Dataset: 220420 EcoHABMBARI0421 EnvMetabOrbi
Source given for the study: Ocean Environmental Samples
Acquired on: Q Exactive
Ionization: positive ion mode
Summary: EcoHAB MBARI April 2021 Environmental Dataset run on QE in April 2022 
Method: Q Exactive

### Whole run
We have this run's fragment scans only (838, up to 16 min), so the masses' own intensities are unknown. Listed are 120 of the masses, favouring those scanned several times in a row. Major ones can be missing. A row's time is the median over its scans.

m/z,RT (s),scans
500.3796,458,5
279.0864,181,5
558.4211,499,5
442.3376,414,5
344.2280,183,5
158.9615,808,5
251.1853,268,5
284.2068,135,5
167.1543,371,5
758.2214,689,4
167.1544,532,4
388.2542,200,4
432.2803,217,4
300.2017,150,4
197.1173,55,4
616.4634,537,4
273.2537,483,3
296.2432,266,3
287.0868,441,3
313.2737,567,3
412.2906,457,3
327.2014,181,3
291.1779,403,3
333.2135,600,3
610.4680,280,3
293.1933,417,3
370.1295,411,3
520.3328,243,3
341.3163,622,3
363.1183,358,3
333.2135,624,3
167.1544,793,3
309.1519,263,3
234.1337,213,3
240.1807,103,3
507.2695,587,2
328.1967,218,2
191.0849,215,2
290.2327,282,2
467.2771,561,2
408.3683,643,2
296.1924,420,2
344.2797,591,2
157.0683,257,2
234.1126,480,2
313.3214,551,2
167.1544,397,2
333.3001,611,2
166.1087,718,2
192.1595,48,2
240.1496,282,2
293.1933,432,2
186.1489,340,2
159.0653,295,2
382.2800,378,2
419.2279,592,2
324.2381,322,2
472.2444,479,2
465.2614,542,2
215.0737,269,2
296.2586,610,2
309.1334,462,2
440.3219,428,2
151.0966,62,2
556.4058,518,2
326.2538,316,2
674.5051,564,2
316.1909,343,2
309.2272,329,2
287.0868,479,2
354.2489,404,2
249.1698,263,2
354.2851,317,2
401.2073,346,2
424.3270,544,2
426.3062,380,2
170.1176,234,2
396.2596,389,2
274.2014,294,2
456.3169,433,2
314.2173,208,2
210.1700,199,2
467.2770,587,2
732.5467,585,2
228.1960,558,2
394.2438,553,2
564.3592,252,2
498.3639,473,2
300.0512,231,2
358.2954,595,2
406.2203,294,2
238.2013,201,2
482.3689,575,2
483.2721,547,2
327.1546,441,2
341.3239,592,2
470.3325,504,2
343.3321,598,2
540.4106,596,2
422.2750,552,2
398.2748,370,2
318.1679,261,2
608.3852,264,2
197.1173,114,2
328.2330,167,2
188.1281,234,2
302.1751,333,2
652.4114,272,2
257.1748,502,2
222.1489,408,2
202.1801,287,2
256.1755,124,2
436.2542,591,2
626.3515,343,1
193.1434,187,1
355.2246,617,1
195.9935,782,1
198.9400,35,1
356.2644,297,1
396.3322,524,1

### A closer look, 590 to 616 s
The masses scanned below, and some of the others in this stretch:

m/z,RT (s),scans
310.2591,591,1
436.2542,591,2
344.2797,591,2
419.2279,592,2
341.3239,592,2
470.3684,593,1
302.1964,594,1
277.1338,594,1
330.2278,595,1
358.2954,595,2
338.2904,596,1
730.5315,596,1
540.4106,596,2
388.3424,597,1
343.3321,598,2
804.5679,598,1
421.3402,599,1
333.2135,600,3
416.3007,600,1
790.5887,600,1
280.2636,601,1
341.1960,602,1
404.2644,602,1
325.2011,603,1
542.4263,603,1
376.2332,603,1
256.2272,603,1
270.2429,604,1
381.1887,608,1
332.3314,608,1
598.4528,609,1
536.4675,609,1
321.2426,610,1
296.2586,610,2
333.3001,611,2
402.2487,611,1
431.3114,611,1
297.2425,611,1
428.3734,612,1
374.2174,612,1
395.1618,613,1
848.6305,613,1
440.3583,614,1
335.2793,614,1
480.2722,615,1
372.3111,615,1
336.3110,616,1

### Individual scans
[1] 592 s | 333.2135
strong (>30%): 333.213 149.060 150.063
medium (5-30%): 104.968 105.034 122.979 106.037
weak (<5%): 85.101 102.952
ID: Tentative formulas, best first: C14H29N4O5+ 0.58. Top candidate: [M+H]+ of C14H28N4O5. If C14H29N4O5+: fragment formulas: 149.060 C9H9O2+, 105.034 C7H5O+. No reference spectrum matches.

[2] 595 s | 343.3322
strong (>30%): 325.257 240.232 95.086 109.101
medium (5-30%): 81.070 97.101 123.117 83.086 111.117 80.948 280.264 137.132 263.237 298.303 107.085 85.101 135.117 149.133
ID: Low-mass fragments fit 137.132 C10H17+, 135.117 C10H15+, 123.117 C9H15+, 111.117 C8H15+, 109.101 C8H13+, 107.085 C8H11+, 97.101 C7H13+, 95.086 C7H11+, 85.101 C6H13+, 83.086 C6H11+, 81.070 C6H9+. No formula scored well. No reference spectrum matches.

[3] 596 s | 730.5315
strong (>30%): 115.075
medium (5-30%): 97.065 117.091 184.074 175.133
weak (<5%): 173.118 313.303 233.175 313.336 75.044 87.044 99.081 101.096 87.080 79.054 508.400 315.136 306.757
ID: C36H76NO13+; most likely C36H72O13 as [M+NH4]+. No structure assigned.
Possible structures for C36H72O13 [M+NH4]+ (probability): 11% CC(O)COC(C)COC(C)COC(C)COC(C)COC(C)COC(C)COC(C)COC(C)COC(C)COC(C)COCC1CO1 (in silico); 89% other
Fragment ions: 175.133 C9H19O3+; 117.091 C6H13O2+; 115.075 C6H11O2+; 97.065 C6H9O+

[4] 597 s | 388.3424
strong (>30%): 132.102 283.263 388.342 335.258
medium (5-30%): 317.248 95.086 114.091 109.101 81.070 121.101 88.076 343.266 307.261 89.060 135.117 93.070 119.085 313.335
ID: Ion formula probably C22H46NO4+.
Possible structures for C22H45NO4 [M+H]+ (probability): 29% 2-[bis(2-hydroxyethyl)amino]ethyl hexadecanoate, CCCCCCCCCCCCCCCC(=O)OCCN(CCO)CCO; 71% other
Fragment ions: 388.342 C22H46NO4+ precursor; 283.263 C18H35O2+ loss of C4H11NO2; 135.117 C10H15+; 132.102 C6H14NO2+; 121.101 C9H13+; 119.085 C9H11+; 114.091 C6H12NO+; 109.101 C8H13+; 95.086 C7H11+; 93.070 C7H9+; 88.076 C4H10NO+; 81.070 C6H9+

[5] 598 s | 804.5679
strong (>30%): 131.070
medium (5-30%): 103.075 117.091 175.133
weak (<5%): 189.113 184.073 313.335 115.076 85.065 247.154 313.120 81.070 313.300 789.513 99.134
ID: C39H82NO15+; most likely C39H78O15 as [M+NH4]+. No structure assigned.
Possible structures for C39H78O15 [M+NH4]+ (probability): 7% CC(O)COC(C)COC(C)COC(C)COC(C)COC(C)COC(C)COC(C)COC(C)COC(C)COC(C)COC(C)COC(C)C(=O)O (in silico); 6% CC(O)COC(C)COC(C)COC(C)COC(C)COC(C)COC(C)COC(C)COC(C)COC(C)COC(C)COC(C)COCCC(=O)O; 87% other
Fragment ions: 189.113 C9H17O4+; 175.133 C9H19O3+; 131.070 C6H11O3+; 117.091 C6H13O2+; 103.075 C5H11O2+

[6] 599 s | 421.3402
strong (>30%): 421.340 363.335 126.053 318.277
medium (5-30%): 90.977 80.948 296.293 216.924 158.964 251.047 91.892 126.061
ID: [M+Na]+ of C23H46N2O3; probably pendecamaine, CCCCCCCCCCCCCCCC(=O)NCCC[N+](C)(C)CC(=O)[O-] or a near isomer.
Fragment ions: 421.340 C23H46N2NaO3+ precursor; 363.335 C21H44N2NaO+ loss of C2H2O2; 318.277 C19H37NNaO+ loss of C4H9NO2; 126.053 C4H9NNaO2+

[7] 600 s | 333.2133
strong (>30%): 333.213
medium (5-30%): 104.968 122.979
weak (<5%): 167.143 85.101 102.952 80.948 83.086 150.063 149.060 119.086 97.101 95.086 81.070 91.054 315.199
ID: Low-mass fragments fit 167.143 C11H19O+, 85.101 C6H13+, 83.086 C6H11+. No formula scored well. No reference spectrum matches.

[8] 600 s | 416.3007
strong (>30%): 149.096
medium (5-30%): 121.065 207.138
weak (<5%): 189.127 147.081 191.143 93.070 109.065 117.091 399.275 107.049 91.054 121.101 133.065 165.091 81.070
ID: Ion formula probably C22H42NO6+.
Fragment ions: 207.138 C13H19O2+; 149.096 C10H13O+; 121.065 C8H9O+

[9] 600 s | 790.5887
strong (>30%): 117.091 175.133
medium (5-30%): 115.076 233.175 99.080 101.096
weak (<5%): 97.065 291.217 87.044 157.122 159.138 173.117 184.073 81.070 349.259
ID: [M+NH4]+ of C39H80O14, probably CC(O)COC(C)COC(C)COC(C)COC(C)COC(C)COC(C)COC(C)COC(C)COC(C)COC(C)COC(C)COC(C)CO.
Possible structures for C39H80O14 [M+NH4]+ (probability): 76% CC(O)COC(C)COC(C)COC(C)COC(C)COC(C)COC(C)COC(C)COC(C)COC(C)COC(C)COC(C)COC(C)CO; 24% other
Fragment ions: 233.175 C12H25O4+; 175.133 C9H19O3+; 117.091 C6H13O2+; 115.076 C6H11O2+; 101.096 C6H13O+; 99.080 C6H11O+; 97.065 C6H9O+

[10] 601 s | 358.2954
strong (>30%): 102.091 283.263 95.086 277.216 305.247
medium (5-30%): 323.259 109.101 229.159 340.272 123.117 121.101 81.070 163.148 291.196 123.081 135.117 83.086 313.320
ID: Ion formula C20H40NO4+; adduct and structure open.
Fragment ions: 323.259 C20H35O3+ loss of H2O + NH3; 283.263 C18H35O2+ loss of C2H5NO2; 277.216 C18H29O2+; 163.148 C12H19+; 135.117 C10H15+; 123.117 C9H15+; 123.081 C8H11O+; 121.101 C9H13+; 109.101 C8H13+; 95.086 C7H11+; 83.086 C6H11+; 81.070 C6H9+

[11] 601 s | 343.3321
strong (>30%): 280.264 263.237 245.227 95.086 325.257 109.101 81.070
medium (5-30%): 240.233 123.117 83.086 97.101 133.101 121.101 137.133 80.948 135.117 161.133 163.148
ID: Low-mass fragments fit 137.133 C10H17+, 135.117 C10H15+, 133.101 C10H13+, 123.117 C9H15+, 121.101 C9H13+, 109.101 C8H13+, 97.101 C7H13+, 95.086 C7H11+, 83.086 C6H11+, 81.070 C6H9+. Tentative formulas, best first: C20H43N2O2+ 0.20. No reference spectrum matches.

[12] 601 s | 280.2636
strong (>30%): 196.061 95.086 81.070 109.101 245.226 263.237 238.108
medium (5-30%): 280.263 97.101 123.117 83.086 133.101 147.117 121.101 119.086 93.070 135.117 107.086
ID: Ion formula C18H34NO+; adduct and structure open.
Fragment ions: 280.263 C18H34NO+ precursor; 263.237 C18H31O+ loss of NH3; 245.226 C18H29+ loss of H2O + NH3; 147.117 C11H15+; 135.117 C10H15+ loss of C8H19NO; 133.101 C10H13+; 123.117 C9H15+ loss of C9H19NO; 121.101 C9H13+ loss of C9H21NO; 119.086 C9H11+; 109.101 C8H13+ loss of C10H21NO; 107.086 C8H11+ loss of C10H23NO; 97.101 C7H13+ loss of C11H21NO; 95.086 C7H11+ loss of C11H23NO; 93.070 C7H9+ loss of C11H25NO; 83.086 C6H11+ loss of C12H23NO; 81.070 C6H9+ loss of C12H25NO

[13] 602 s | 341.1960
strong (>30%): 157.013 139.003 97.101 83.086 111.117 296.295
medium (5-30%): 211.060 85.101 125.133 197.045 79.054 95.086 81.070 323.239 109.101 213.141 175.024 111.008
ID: Ion formula C18H29O6+; adduct and structure open.
Fragment ions: 211.060 C10H11O5+ loss of C8H18O; 197.045 C9H9O5+ loss of C9H20O; 175.024 C6H7O6+ loss of C12H22; 157.013 C6H5O5+ loss of C12H24O; 125.133 C9H17+; 111.117 C8H15+; 111.008 C5H3O3+; 109.101 C8H13+; 97.101 C7H13+; 95.086 C7H11+; 85.101 C6H13+; 83.086 C6H11+; 81.070 C6H9+; 79.054 C6H7+

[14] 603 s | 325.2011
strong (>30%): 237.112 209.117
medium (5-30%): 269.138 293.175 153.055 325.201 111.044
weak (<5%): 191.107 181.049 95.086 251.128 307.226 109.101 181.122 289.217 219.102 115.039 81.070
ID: C18H29O5+; most likely C18H28O5 as [M+H]+. No structure assigned.
Fragment ions: 325.201 C18H29O5+ precursor; 293.175 C17H25O4+ loss of CH4O; 269.138 C14H21O5+ loss of C4H8; 237.112 C13H17O4+ loss of C5H12O; 209.117 C12H17O3+ loss of C6H12O2; 153.055 C8H9O3+ loss of C10H20O2; 111.044 C6H7O2+

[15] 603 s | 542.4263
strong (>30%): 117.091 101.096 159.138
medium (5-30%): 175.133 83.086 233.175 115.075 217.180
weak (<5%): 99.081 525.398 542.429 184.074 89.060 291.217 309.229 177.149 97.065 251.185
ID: C27H60NO9+; most likely C27H56O9 as [M+NH4]+. No structure assigned. Class: Organooxygen compounds.
Possible structures for C27H56O9 [M+NH4]+ (probability): 18% CCCOC(C)COC(C)COC(C)COC(C)COC(C)COC(C)COC(C)COC(C)CO; 15% CC(O)COC(C)COC(C)COC(C)COC(C)COC(C)COC(C)COC(C)COC(C)C (in silico); 67% other
Fragment ions: 542.429 C27H60NO9+ precursor; 233.175 C12H25O4+; 217.180 C12H25O3+; 175.133 C9H19O3+; 159.138 C9H19O2+; 117.091 C6H13O2+; 115.075 C6H11O2+; 101.096 C6H13O+; 99.081 C6H11O+; 83.086 C6H11+

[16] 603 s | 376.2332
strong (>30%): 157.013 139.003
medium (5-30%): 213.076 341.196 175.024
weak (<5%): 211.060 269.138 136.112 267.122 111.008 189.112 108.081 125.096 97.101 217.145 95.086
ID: Ion formula probably C18H34NO7+. Another ion of the same compound would help confirm this.
Fragment ions: 341.196 C18H29O6+ loss of H2O + NH3; 175.024 C6H7O6+; 157.013 C6H5O5+

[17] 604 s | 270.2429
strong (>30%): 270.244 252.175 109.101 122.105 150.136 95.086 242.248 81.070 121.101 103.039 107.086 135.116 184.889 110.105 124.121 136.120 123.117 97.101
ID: Ion formula C16H32NO2+; adduct and structure open.

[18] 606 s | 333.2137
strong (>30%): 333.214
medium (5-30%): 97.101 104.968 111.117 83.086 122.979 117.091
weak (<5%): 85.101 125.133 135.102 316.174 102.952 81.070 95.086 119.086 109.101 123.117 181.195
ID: Low-mass fragments fit 135.102 C6H15O3+, 125.133 C9H17+, 123.117 C9H15+, 119.086 C9H11+, 117.091 C6H13O2+, 111.117 C8H15+, 109.101 C8H13+, 97.101 C7H13+, 95.086 C7H11+, 85.101 C6H13+, 83.086 C6H11+, 81.070 C6H9+. No formula scored well. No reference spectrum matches.

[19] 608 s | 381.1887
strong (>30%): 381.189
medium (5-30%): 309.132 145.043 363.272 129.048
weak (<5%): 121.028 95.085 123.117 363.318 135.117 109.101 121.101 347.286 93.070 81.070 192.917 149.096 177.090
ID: Low-mass fragments fit 149.096 C10H13O+, 135.117 C10H15+, 123.117 C9H15+, 121.101 C9H13+, 109.101 C8H13+, 95.085 C7H11+, 93.070 C7H9+, 81.070 C6H9+. No formula scored well. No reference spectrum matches.

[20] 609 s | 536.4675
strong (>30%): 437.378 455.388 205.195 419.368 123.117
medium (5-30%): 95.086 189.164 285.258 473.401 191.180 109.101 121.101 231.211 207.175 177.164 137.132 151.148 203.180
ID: Ion formula probably C33H62NO4+.
Fragment ions: 455.388 C31H51O2+; 437.378 C31H49O+; 419.368 C31H47+; 285.258 C21H33+; 231.211 C17H27+; 207.175 C14H23O+; 205.195 C15H25+; 203.180 C15H23+; 191.180 C14H23+; 189.164 C14H21+; 177.164 C13H21+; 151.148 C11H19+; 137.132 C10H17+; 123.117 C9H15+; 121.101 C9H13+; 109.101 C8H13+; 95.086 C7H11+

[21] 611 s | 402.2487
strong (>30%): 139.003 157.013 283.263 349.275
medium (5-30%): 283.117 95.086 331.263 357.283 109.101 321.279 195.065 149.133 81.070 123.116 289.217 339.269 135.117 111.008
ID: Low-mass fragments fit 157.013 C6H5O5+, 149.133 C11H17+, 135.117 C10H15+, 111.008 C5H3O3+, 109.101 C8H13+, 95.086 C7H11+, 81.070 C6H9+. No formula scored well. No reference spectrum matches.

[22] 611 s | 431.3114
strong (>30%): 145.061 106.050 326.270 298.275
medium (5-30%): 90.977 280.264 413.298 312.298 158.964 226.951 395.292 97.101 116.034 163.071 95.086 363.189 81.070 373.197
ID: C22H43N2O6+; most likely C22H42N2O6 as [M+H]+. No structure assigned.
Fragment ions: 326.270 C19H36NO3+ loss of C3H7NO3; 298.275 C18H36NO2+ loss of C4H7NO4; 280.264 C18H34NO+ loss of C4H9NO5; 163.071 C5H11N2O4+; 145.061 C5H9N2O3+; 116.034 C4H6NO3+; 106.050 C3H8NO3+; 97.101 C7H13+; 95.086 C7H11+; 81.070 C6H9+

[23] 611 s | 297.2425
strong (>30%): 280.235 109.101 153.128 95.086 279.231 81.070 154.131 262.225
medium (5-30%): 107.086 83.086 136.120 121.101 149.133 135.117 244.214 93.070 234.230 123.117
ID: Ion formula C18H33O3+; adduct and structure open.

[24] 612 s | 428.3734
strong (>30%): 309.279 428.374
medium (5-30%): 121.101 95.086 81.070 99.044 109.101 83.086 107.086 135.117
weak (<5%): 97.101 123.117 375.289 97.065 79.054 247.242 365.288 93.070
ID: C25H50NO4+; most likely C25H50NO4 as [M]+. No structure assigned.
Fragment ions: 428.374 C25H50NO4+ precursor; 309.279 C20H37O2+ loss of C5H13NO2; 135.117 C10H15+; 123.117 C9H15+; 121.101 C9H13+; 109.101 C8H13+; 107.086 C8H11+; 99.044 C5H7O2+; 97.101 C7H13+; 95.086 C7H11+; 83.086 C6H11+; 81.070 C6H9+

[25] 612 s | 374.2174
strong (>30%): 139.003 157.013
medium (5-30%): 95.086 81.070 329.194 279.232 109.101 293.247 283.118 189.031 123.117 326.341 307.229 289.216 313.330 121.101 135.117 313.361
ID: Ion formula probably C18H32NO7+.
Fragment ions: 157.013 C6H5O5+; 135.117 C10H15+; 123.117 C9H15+; 121.101 C9H13+; 109.101 C8H13+; 95.086 C7H11+; 81.070 C6H9+

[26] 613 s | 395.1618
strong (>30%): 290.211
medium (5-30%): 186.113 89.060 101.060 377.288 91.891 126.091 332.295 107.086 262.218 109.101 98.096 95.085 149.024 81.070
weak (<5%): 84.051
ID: Ion formula probably C22H28KO4+. Another ion of the same compound would help confirm this. Much of the strong signal is not assigned to this ion.

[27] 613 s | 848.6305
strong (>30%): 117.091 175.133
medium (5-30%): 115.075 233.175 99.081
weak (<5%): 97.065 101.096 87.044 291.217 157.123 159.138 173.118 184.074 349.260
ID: [M+NH4]+ of C42H86O15, probably CC(O)COC(C)COC(C)COC(C)COC(C)COC(C)COC(C)COC(C)COC(C)COC(C)COC(C)COC(C)COC(C)COC(C)CO.
Possible structures for C42H86O15 [M+NH4]+ (probability): 78% CC(O)COC(C)COC(C)COC(C)COC(C)COC(C)COC(C)COC(C)COC(C)COC(C)COC(C)COC(C)COC(C)COC(C)CO; 22% other
Fragment ions: 233.175 C12H25O4+; 175.133 C9H19O3+; 117.091 C6H13O2+; 115.075 C6H11O2+; 99.081 C6H11O+; 97.065 C6H9O+

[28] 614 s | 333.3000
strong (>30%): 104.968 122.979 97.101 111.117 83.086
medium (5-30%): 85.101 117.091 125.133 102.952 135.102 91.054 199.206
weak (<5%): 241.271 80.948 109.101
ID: C19H41O4+; most likely C19H40O4 as [M+H]+. No structure assigned.
Fragment ions: 199.206 C13H27O+ loss of C6H14O3; 135.102 C6H15O3+ loss of C13H26O; 125.133 C9H17+; 117.091 C6H13O2+; 111.117 C8H15+; 109.101 C8H13+; 97.101 C7H13+; 91.054 C7H7+; 85.101 C6H13+; 83.086 C6H11+

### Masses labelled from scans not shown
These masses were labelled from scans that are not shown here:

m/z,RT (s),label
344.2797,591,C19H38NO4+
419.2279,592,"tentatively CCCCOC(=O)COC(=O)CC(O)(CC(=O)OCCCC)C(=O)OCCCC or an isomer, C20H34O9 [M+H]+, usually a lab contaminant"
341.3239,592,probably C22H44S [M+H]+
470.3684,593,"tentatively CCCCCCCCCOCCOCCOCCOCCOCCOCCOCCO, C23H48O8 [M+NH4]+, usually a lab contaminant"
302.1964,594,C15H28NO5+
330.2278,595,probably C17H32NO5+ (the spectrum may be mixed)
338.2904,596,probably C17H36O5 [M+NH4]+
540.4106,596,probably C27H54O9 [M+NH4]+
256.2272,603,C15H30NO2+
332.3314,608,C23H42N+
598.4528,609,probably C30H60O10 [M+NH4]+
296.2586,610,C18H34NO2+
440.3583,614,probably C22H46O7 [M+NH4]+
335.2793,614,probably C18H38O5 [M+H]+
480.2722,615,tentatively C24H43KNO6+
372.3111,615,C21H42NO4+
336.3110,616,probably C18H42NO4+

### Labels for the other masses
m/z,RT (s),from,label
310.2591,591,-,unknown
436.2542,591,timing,"probably [M+NH4]+ of the molecule that gives 419.2279 (C20H34O9), usually a lab contaminant"
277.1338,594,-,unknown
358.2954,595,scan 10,C20H40NO4+
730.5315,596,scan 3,probably C36H72O13 [M+NH4]+
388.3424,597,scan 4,tentatively C22H46NO4+
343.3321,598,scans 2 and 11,unknown
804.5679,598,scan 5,probably C39H78O15 [M+NH4]+
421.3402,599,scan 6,"likely pendecamaine or an isomer, C23H46N2O3 [M+Na]+, usually a lab contaminant"
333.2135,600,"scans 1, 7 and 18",unknown
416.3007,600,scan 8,tentatively C22H42NO6+
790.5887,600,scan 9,"likely CC(O)COC(C)COC(C)COC(C)COC(C)COC(C)COC(C)COC(C)COC(C)COC(C)COC(C)COC(C)COC(C)CO, C39H80O14 [M+NH4]+, usually a lab contaminant"
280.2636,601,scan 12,C18H34NO+
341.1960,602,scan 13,C18H29O6+
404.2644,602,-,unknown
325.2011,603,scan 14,probably C18H28O5 [M+H]+
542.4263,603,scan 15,probably C27H56O9 [M+NH4]+
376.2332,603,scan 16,tentatively C18H34NO7+
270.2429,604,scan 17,probably C16H32NO2+
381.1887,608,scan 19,unknown
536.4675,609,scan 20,tentatively C33H62NO4+
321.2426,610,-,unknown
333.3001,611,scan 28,probably C19H40O4 [M+H]+
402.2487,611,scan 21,unknown
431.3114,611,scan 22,probably C22H42N2O6 [M+H]+
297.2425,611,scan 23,probably C18H33O3+
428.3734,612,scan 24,probably C25H50NO4 [M]+
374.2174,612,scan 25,tentatively C18H32NO7+
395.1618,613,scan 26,tentatively C22H28KO4+ (the spectrum may be mixed)
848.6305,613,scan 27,"likely CC(O)COC(C)COC(C)COC(C)COC(C)COC(C)COC(C)COC(C)COC(C)COC(C)COC(C)COC(C)COC(C)COC(C)CO, C42H86O15 [M+NH4]+, usually a lab contaminant"

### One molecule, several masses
- At 592 s, 2 masses probably come from one molecule, tentatively CCCCOC(=O)COC(=O)CC(O)(CC(=O)OCCCC)C(=O)OCCCC or an isomer (C20H34O9), usually a lab contaminant: 419.2279 [M+H]+ and 436.2542 [M+NH4]+.